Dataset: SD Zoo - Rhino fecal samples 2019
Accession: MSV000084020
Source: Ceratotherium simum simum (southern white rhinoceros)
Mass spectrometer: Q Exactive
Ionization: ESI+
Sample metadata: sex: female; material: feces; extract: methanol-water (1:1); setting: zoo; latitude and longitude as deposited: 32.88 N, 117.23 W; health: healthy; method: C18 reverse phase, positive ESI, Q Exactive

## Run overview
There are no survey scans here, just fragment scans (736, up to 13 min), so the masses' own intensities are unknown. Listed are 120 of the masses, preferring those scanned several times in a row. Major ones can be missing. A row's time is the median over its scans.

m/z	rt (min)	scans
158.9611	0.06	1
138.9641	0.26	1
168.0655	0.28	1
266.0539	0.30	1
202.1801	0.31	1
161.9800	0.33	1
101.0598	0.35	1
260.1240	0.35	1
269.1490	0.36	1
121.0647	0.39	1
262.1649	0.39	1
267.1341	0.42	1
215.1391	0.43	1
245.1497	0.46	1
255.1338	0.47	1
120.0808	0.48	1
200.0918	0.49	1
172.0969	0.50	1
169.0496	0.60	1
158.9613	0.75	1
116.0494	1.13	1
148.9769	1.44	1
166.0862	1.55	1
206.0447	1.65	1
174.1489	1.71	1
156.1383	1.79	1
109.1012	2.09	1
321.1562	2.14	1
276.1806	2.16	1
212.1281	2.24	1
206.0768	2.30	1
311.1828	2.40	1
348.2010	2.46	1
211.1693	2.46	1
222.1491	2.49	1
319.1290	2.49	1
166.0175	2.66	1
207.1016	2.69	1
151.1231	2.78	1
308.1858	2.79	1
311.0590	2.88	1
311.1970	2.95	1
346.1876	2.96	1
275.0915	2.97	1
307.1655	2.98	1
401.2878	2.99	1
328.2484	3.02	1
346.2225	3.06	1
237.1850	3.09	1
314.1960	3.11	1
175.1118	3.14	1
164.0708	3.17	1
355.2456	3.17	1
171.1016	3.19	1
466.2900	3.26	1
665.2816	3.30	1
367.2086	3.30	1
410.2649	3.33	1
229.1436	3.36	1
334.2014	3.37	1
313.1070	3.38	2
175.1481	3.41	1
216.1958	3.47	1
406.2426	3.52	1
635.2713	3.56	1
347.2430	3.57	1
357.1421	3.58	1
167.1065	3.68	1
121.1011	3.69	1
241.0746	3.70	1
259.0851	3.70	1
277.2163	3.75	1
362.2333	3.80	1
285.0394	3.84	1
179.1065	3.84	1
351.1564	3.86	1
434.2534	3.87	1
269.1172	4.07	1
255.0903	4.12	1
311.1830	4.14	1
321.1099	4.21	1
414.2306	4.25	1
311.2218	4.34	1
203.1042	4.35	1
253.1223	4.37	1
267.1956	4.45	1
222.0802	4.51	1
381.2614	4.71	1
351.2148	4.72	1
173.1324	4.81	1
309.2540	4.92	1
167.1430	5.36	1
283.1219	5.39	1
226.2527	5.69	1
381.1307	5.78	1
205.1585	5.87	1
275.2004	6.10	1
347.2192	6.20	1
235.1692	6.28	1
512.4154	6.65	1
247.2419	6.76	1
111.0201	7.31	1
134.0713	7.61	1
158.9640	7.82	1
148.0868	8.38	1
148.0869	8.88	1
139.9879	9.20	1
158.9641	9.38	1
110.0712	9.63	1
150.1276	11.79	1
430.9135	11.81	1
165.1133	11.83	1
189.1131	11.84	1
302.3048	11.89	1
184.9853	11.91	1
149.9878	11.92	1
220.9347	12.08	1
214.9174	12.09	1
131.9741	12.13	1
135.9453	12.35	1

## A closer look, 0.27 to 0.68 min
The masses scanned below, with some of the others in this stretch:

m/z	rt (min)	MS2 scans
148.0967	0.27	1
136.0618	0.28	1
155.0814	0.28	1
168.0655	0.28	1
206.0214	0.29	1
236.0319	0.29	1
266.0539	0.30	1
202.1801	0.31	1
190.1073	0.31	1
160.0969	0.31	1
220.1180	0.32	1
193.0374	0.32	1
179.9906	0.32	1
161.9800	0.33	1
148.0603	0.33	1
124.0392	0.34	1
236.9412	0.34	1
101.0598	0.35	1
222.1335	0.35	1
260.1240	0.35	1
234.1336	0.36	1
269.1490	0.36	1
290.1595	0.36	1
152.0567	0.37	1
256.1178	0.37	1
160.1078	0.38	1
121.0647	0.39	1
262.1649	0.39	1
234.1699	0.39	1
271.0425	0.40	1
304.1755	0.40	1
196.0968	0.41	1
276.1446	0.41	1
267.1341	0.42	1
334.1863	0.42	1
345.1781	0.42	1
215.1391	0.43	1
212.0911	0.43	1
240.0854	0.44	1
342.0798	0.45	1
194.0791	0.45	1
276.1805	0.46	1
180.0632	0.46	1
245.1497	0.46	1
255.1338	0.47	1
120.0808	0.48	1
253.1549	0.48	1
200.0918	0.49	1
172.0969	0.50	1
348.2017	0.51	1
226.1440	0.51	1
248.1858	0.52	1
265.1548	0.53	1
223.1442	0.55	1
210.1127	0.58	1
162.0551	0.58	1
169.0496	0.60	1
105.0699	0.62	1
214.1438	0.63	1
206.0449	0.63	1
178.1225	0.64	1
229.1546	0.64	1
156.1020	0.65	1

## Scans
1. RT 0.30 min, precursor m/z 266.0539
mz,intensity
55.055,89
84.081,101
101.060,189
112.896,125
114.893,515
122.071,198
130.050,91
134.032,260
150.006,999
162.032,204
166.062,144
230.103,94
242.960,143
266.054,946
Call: Tentatively Deoxycytidine, N=c1ccn(C2CC(O)C(CO)O2)c(O)n1 (C9H13N3O4, [M+K]+).
Fragment ions:
  55.055 = C4H7+
  84.081 = C5H10N+
  101.060 = C5H9O2+
  122.071 = C6H8N3+
  130.050 = C5H8NO3+
  150.006 = C4H5KN3O+
  162.032 = C7H9KNO+
  166.062 = C7H8N3O2+ (C2H5KO2 lost)
  266.054 = precursor
Candidates for C9H13N3O4 [M+K]+, with the chance of each:
  Deoxycytidine, N=c1ccn(C2CC(O)C(CO)O2)c(O)n1: 0.56
  none of these: 0.44

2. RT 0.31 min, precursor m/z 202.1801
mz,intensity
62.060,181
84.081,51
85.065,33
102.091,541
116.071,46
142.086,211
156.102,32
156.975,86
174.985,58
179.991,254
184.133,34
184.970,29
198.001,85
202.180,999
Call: Likely 4-Hydroxy-1-(2-hydroxyethyl)-2,2,6,6-tetramethylpiperidine, CC1(C)CC(O)CC(C)(C)N1CCO or a close isomer (C11H23NO2, [M+H]+).
Fragment ions:
  62.060 = C2H8NO+
  84.081 = C5H10N+
  85.065 = C5H9O+
  102.091 = C5H12NO+
  116.071 = C5H10NO2+ (C6H14 lost)
  202.180 = precursor
Candidates for C11H23NO2 [M+H]+, with the chance of each:
  4-Hydroxy-1-(2-hydroxyethyl)-2,2,6,6-tetramethylpiperidine, CC1(C)CC(O)CC(C)(C)N1CCO: 0.44
  1-(2-hydroxyethyl)-2,2,5,5-tetramethylpiperidin-4-ol, CC1(C)CN(CCO)C(C)(C)CC1O: 0.07
  2,2-diethyl-1-hydroxy-6,6-dimethylpiperidin-4-ol, CCC1(CC)CC(O)CC(C)(C)N1O: 0.03
  1-hydroxy-2,2,6-trimethyl-6-propylpiperidin-4-ol, CCCC1(C)CC(O)CC(C)(C)N1O: 0.03
  none of these: 0.43

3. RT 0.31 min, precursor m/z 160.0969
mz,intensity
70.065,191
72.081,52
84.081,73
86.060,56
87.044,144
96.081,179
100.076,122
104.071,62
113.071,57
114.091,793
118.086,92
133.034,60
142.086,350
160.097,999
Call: Composition C7H14NO3+; not identified further. Possibly formed in the source.
Fragment ions:
  70.065 = C4H8N+ (C3H6O3 lost)
  72.081 = C4H10N+ (C3H4O3 lost)
  84.081 = C5H10N+ (C2H4O3 lost)
  86.060 = C4H8NO+ (C3H6O2 lost)
  87.044 = C4H7O2+ (C3H7NO lost)
  96.081 = C6H10N+ (CH2O2 + H2O lost)
  100.076 = C5H10NO+ (C2H4O2 lost)
  104.071 = C4H10NO2+ (C3H4O lost)
  114.091 = C6H12NO+ (CH2O2 lost)
  118.086 = C5H12NO2+ (C2H2O lost)
  142.086 = C7H12NO2+ (H2O lost)
  160.097 = precursor

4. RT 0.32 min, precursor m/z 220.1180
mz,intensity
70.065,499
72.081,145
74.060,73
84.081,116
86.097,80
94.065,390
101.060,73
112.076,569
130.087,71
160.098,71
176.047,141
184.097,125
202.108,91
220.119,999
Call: Ion C9H18NO5+, likely [M+H]+ of C9H17NO5; structure open.
Fragment ions:
  70.065 = C4H8N+
  72.081 = C4H10N+
  74.060 = C3H8NO+
  84.081 = C5H10N+
  86.097 = C5H12N+
  94.065 = C6H8N+
  101.060 = C5H9O2+
  112.076 = C6H10NO+
  130.087 = C6H12NO2+ (C3H6O3 lost)
  160.098 = C7H14NO3+ (C2H4O2 lost)
  184.097 = C9H14NO3+ (2 H2O lost)
  202.108 = C9H16NO4+ (H2O lost)
  220.119 = precursor

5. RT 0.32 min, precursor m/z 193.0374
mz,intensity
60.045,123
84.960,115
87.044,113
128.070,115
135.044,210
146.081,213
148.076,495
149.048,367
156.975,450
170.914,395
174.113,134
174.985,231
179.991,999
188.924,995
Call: Composition C7H10KN2O2+; not identified further. Another ion of the same compound would help confirm this. Much of the strong signal is not assigned to this ion.

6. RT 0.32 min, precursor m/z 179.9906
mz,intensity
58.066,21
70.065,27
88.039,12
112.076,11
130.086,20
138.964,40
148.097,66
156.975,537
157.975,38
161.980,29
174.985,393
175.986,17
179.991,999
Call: Likely inorganic or metal-containing ion.

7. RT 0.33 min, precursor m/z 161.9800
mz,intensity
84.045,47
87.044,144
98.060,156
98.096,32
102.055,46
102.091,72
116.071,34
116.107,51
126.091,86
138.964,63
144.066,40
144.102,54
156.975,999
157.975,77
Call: Unassigned.

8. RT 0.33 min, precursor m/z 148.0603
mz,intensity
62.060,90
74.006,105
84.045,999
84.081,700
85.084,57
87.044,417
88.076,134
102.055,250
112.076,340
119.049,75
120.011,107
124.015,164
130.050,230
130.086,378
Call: Ion C5H10NO4+, likely [M+H]+ of C5H9NO4; structure open.
Fragment ions:
  62.060 = C2H8NO+ (C3H2O3 lost)
  84.045 = C4H6NO+ (CH2O2 + H2O lost)
  87.044 = C4H7O2+ (CH3NO2 lost)
  102.055 = C4H8NO2+ (CH2O2 lost)
  130.050 = C5H8NO3+ (H2O lost)
Candidates for C5H9NO4 [M+H]+, with the chance of each:
  glutamic acid, NC(CCC(=O)O)C(=O)O: 0.35
  4-Hydroxyglutamate semialdehyde, NC(CC(O)C=O)C(=O)O: 0.05
  none of these: 0.60

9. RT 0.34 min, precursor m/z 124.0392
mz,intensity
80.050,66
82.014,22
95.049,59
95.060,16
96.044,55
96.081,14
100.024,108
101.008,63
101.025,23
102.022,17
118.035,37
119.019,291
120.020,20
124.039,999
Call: Composition C6H6NO2+; not identified further.

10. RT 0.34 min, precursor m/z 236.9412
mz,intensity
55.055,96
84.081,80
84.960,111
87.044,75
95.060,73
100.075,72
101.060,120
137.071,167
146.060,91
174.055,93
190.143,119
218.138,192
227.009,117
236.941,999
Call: Likely inorganic or metal-containing ion. This scan alone may not settle the call.

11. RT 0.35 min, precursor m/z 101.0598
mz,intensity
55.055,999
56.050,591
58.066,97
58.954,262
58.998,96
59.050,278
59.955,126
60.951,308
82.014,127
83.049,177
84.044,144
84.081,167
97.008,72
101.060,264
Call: Neutral losses: H2O to 83.049, C2H2O to 59.050, CH2O2 to 55.055. Low-mass fragments fit 83.049 C5H7O+, 59.050 C3H7O+, 56.050 C3H6N+.

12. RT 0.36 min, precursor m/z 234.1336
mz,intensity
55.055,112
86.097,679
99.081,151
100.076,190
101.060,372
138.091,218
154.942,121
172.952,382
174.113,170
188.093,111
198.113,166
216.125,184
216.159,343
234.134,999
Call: Composition C10H20NO5+; not identified further.
Fragment ions:
  55.055 = C4H7+
  86.097 = C5H12N+
  99.081 = C6H11O+
  100.076 = C5H10NO+
  101.060 = C5H9O2+
  138.091 = C8H12NO+
  174.113 = C8H16NO3+ (C2H4O2 lost)
  188.093 = C8H14NO4+ (C2H6O lost)
  198.113 = C10H16NO3+ (2 H2O lost)
  234.134 = precursor

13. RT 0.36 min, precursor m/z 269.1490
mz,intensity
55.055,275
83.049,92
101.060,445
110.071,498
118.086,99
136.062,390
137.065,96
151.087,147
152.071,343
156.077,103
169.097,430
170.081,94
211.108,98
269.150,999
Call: Tentative composition C13H21N2O4+. Another ion of the same compound would help confirm this.
Fragment ions:
  55.055 = C4H7+
  83.049 = C5H7O+
  101.060 = C5H9O2+
  118.086 = C5H12NO2+
  151.087 = C8H11N2O+
  152.071 = C8H10NO2+
  169.097 = C8H13N2O2+
  170.081 = C8H12NO3+ (C5H9NO lost)
  211.108 = C10H15N2O3+ (C3H6O lost)
  269.150 = precursor

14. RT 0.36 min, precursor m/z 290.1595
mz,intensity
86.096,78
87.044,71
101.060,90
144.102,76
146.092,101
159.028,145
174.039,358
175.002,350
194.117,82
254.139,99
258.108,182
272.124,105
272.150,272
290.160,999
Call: Tentative composition C13H24NO6+.
Fragment ions:
  86.096 = C5H12N+
  87.044 = C4H7O2+
  101.060 = C5H9O2+
  144.102 = C7H14NO2+
  159.028 = C6H7O5+
  174.039 = C6H8NO5+
  194.117 = C11H16NO2+
  254.139 = C13H20NO4+ (2 H2O lost)
  272.150 = C13H22NO5+ (H2O lost)
  290.160 = precursor

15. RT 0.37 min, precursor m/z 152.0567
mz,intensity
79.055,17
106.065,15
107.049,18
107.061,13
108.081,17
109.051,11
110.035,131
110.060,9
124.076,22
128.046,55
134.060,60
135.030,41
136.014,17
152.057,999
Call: Composition C5H6N5O+; not identified further.

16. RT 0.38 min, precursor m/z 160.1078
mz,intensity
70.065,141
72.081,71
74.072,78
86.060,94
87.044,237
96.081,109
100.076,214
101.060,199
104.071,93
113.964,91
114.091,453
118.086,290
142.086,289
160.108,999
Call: Composition C6H14N3O2+; not identified further.
Fragment ions:
  70.065 = C4H8N+ (C2H6N2O2 lost)
  72.081 = C4H10N+ (C2H4N2O2 lost)
  86.060 = C4H8NO+ (C2H6N2O lost)
  87.044 = C4H7O2+ (C2H7N3 lost)
  100.076 = C5H10NO+ (CH4N2O lost)
  101.060 = C5H9O2+ (CH5N3 lost)
  104.071 = C4H10NO2+ (C2H4N2 lost)
  118.086 = C5H12NO2+ (CH2N2 lost)
  160.108 = precursor

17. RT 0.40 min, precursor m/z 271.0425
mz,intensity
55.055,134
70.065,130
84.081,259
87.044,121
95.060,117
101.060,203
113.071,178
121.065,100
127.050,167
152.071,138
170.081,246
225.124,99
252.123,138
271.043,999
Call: Low-mass fragments fit 101.060 C5H9O2+, 87.044 C4H7O2+, 70.065 C4H8N+. Possible markers: 70.065 (proline immonium).

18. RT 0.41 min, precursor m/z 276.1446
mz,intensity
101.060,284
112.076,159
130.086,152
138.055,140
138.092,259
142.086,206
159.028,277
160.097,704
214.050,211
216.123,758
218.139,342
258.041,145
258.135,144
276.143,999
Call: Composition C12H22NO6+; not identified further. This scan alone may not settle the call.
Fragment ions:
  101.060 = C5H9O2+
  112.076 = C6H10NO+
  130.086 = C6H12NO2+
  138.055 = C7H8NO2+
  138.092 = C8H12NO+
  142.086 = C7H12NO2+
  159.028 = C6H7O5+
  160.097 = C7H14NO3+
  216.123 = C10H18NO4+ (C2H4O2 lost)
  218.139 = C10H20NO4+ (C2H2O2 lost)
  276.143 = precursor
Candidates for C12H23NO7 [M+H-H2O]+, with the chance of each:
  CC(C)CC(NC(C=O)C(O)C(O)C(O)CO)C(=O)O: 0.23
  CC(C)CC(NCC(=O)C(O)C(O)C(O)CO)C(=O)O: 0.05
  none of these: 0.72

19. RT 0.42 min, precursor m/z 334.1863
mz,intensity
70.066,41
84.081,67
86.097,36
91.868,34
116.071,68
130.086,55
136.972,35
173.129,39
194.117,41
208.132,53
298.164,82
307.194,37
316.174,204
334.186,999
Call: Tentative composition C15H28NO7+.
Fragment ions:
  70.066 = C4H8N+
  84.081 = C5H10N+
  86.097 = C5H12N+
  116.071 = C5H10NO2+
  130.086 = C6H12NO2+
  208.132 = C12H18NO2+
  298.164 = C15H24NO5+ (2 H2O lost)
  334.186 = precursor

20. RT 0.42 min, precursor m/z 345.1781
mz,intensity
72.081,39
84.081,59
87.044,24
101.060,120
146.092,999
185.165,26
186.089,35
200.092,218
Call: Low-mass fragments fit 146.092 C5H12N3O2+, 101.060 C5H9O2+, 84.081 C5H10N+.

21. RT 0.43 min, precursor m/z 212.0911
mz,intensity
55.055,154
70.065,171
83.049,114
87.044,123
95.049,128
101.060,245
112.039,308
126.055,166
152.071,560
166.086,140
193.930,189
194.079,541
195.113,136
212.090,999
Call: Ion C10H14NO4+, likely [M+H]+ of C10H13NO4; structure open.
Fragment ions:
  55.055 = C4H7+
  70.065 = C4H8N+
  83.049 = C5H7O+
  87.044 = C4H7O2+
  95.049 = C6H7O+
  101.060 = C5H9O2+
  112.039 = C5H6NO2+
  126.055 = C6H8NO2+ (C4H6O2 lost)
  152.071 = C8H10NO2+ (C2H4O2 lost)
  166.086 = C9H12NO2+ (CH2O2 lost)
  212.090 = precursor

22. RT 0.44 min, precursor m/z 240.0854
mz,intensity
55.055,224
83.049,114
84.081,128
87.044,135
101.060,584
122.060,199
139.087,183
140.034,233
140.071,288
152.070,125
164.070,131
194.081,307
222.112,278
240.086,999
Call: Ion C11H14NO5+, likely [M+H]+ of C11H13NO5; structure open.
Fragment ions:
  55.055 = C4H7+
  83.049 = C5H7O+
  84.081 = C5H10N+
  87.044 = C4H7O2+
  101.060 = C5H9O2+
  122.060 = C7H8NO+
  140.034 = C6H6NO3+
  140.071 = C7H10NO2+
  152.070 = C8H10NO2+ (C3H4O3 lost)
  164.070 = C9H10NO2+ (C2H4O3 lost)
  194.081 = C10H12NO3+ (CH2O2 lost)
  240.086 = precursor

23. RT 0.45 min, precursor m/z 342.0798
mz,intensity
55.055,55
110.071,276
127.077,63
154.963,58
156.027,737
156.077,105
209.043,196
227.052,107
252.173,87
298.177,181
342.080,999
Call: Low-mass fragments fit 156.077 C6H10N3O2+, 110.071 C5H8N3+. Possible markers: 110.071 (histidine immonium).

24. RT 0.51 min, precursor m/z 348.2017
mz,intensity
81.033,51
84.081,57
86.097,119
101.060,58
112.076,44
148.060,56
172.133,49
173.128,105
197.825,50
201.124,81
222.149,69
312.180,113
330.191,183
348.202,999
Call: C16H30NO7+ fits the precursor's mass; [M+H]+ of C16H29NO7. Structure not assigned.
Fragment ions:
  81.033 = C5H5O+
  84.081 = C5H10N+
  86.097 = C5H12N+
  101.060 = C5H9O2+
  112.076 = C6H10NO+
  148.060 = C5H10NO4+
  172.133 = C9H18NO2+
  222.149 = C13H20NO2+
  312.180 = C16H26NO5+ (2 H2O lost)
  330.191 = C16H28NO6+ (H2O lost)
  348.202 = precursor

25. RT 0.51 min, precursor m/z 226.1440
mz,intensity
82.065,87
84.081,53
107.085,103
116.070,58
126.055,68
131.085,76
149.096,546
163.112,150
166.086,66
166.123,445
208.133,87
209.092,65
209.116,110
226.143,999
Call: Composition C12H20NO3+; not identified further.
Fragment ions:
  82.065 = C5H8N+
  84.081 = C5H10N+
  107.085 = C8H11+
  116.070 = C5H10NO2+
  126.055 = C6H8NO2+
  131.085 = C10H11+
  149.096 = C10H13O+ (C2H7NO2 lost)
  163.112 = C11H15O+ (CH5NO2 lost)
  166.086 = C9H12NO2+ (C3H8O lost)
  166.123 = C10H16NO+ (C2H4O2 lost)
  208.133 = C12H18NO2+ (H2O lost)
  209.116 = C12H17O3+ (NH3 lost)
  226.143 = precursor

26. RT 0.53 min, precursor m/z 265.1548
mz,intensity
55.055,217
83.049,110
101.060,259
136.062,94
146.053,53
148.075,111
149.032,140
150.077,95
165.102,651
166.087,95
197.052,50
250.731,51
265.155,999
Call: Composition C14H21N2O3+; not identified further.
Fragment ions:
  55.055 = C4H7+
  83.049 = C5H7O+
  101.060 = C5H9O2+
  148.075 = C9H10NO+
  165.102 = C9H13N2O+
  166.087 = C9H12NO2+ (C5H9NO lost)
  265.155 = precursor

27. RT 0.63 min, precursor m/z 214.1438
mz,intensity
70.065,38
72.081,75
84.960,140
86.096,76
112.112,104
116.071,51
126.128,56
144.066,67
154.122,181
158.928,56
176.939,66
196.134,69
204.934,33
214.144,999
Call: Composition C11H20NO3+; not identified further.
Fragment ions:
  70.065 = C4H8N+
  72.081 = C4H10N+
  86.096 = C5H12N+
  112.112 = C7H14N+
  116.071 = C5H10NO2+ (C6H10O lost)
  126.128 = C8H16N+ (C3H4O3 lost)
  144.066 = C6H10NO3+ (C5H10 lost)
  154.122 = C9H16NO+ (C2H4O2 lost)
  196.134 = C11H18NO2+ (H2O lost)
  214.144 = precursor

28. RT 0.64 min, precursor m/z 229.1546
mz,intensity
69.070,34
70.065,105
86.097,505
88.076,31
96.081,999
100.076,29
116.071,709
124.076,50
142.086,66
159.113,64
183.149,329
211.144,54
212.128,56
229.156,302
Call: Ion C11H21N2O3+, likely [M+H]+ of C11H20N2O3; structure open. Class: Carboxylic acids and derivatives.
Fragment ions:
  70.065 = C4H8N+
  86.097 = C5H12N+
  96.081 = C6H10N+
  116.071 = C5H10NO2+
  124.076 = C7H10NO+
  142.086 = C7H12NO2+ (C4H9NO lost)
  159.113 = C7H15N2O2+ (C4H6O lost)
  183.149 = C10H19N2O+ (CH2O2 lost)
  211.144 = C11H19N2O2+ (H2O lost)
  212.128 = C11H18NO3+ (NH3 lost)
  229.156 = precursor
Candidates for C11H20N2O3 [M+H]+, with the chance of each:
  Leucylproline, CC(C)CC(N)C(=O)N1CCCC1C(=O)O: 0.13
  H-Ile-Pro-OH, CCC(C)C(N)C(=O)N1CCCC1C(=O)O: 0.05
  none of these: 0.82

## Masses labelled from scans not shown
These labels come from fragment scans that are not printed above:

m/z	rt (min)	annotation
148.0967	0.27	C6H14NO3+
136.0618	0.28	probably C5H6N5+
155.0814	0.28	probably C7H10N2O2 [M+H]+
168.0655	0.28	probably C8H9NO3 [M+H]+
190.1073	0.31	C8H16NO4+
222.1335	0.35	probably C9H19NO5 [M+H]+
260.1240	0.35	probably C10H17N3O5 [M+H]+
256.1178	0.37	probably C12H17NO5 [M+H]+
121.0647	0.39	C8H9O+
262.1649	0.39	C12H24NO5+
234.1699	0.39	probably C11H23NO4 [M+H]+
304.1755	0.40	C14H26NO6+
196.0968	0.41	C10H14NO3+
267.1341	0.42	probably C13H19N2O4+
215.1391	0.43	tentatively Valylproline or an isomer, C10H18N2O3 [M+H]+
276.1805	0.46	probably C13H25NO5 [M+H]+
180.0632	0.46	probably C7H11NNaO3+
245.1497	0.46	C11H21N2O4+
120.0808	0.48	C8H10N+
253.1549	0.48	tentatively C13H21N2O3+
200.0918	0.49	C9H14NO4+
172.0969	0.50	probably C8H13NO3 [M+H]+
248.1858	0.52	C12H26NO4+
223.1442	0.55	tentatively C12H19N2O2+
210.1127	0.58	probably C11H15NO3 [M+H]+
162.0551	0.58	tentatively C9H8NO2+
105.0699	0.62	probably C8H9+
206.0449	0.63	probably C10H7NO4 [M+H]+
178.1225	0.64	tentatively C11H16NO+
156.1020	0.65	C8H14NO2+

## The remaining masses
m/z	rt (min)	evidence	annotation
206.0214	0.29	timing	probably [M+K]+ of the molecule that gives 168.0655 (C8H9NO3)
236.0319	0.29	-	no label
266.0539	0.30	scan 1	tentatively Deoxycytidine, C9H13N3O4 [M+K]+
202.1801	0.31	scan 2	likely 4-Hydroxy-1-(2-hydroxyethyl)-2,2,6,6-tetramethylpiperidine or an isomer, C11H23NO2 [M+H]+, usually a lab contaminant
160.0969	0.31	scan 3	C7H14NO3+
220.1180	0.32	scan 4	probably C9H17NO5 [M+H]+
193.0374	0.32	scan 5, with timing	probably [M+K]+ of the molecule that gives 155.0814 (C7H10N2O2)
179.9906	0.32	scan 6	probably an inorganic or metal-containing ion
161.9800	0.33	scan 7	no label
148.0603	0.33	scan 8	probably C5H9NO4 [M+H]+
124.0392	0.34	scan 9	probably C6H6NO2+
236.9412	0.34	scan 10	probably an inorganic or metal-containing ion
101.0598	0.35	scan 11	no label
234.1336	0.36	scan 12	C10H20NO5+
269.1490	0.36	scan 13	tentatively C13H21N2O4+
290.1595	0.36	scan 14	tentatively C13H24NO6+
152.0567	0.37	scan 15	probably C5H6N5O+
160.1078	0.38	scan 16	C6H14N3O2+
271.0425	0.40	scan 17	no label
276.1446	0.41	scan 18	probably C12H22NO6+
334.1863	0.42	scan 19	tentatively C15H28NO7+
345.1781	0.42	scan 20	no label
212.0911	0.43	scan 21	probably C10H13NO4 [M+H]+
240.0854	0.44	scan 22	probably C11H13NO5 [M+H]+
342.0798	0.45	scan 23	no label
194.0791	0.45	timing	probably [M+Na]+ of the molecule that gives 172.0969 (C8H13NO3)
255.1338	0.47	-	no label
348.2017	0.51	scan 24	probably C16H29NO7 [M+H]+
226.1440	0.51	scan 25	C12H20NO3+
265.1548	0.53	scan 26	C14H21N2O3+
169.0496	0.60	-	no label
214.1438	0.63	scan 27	C11H20NO3+
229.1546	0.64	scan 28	probably C11H20N2O3 [M+H]+

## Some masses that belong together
- At 0.28 min, 2 masses probably come from one molecule, C7H10N2O2: 155.0814 [M+H]+ and 193.0374 [M+K]+.
- At 0.28 min, 2 masses probably come from one molecule, C8H9NO3: 168.0655 [M+H]+ and 206.0214 [M+K]+.
- At 0.50 min, 2 masses probably come from one molecule, C8H13NO3: 172.0969 [M+H]+ and 194.0791 [M+Na]+.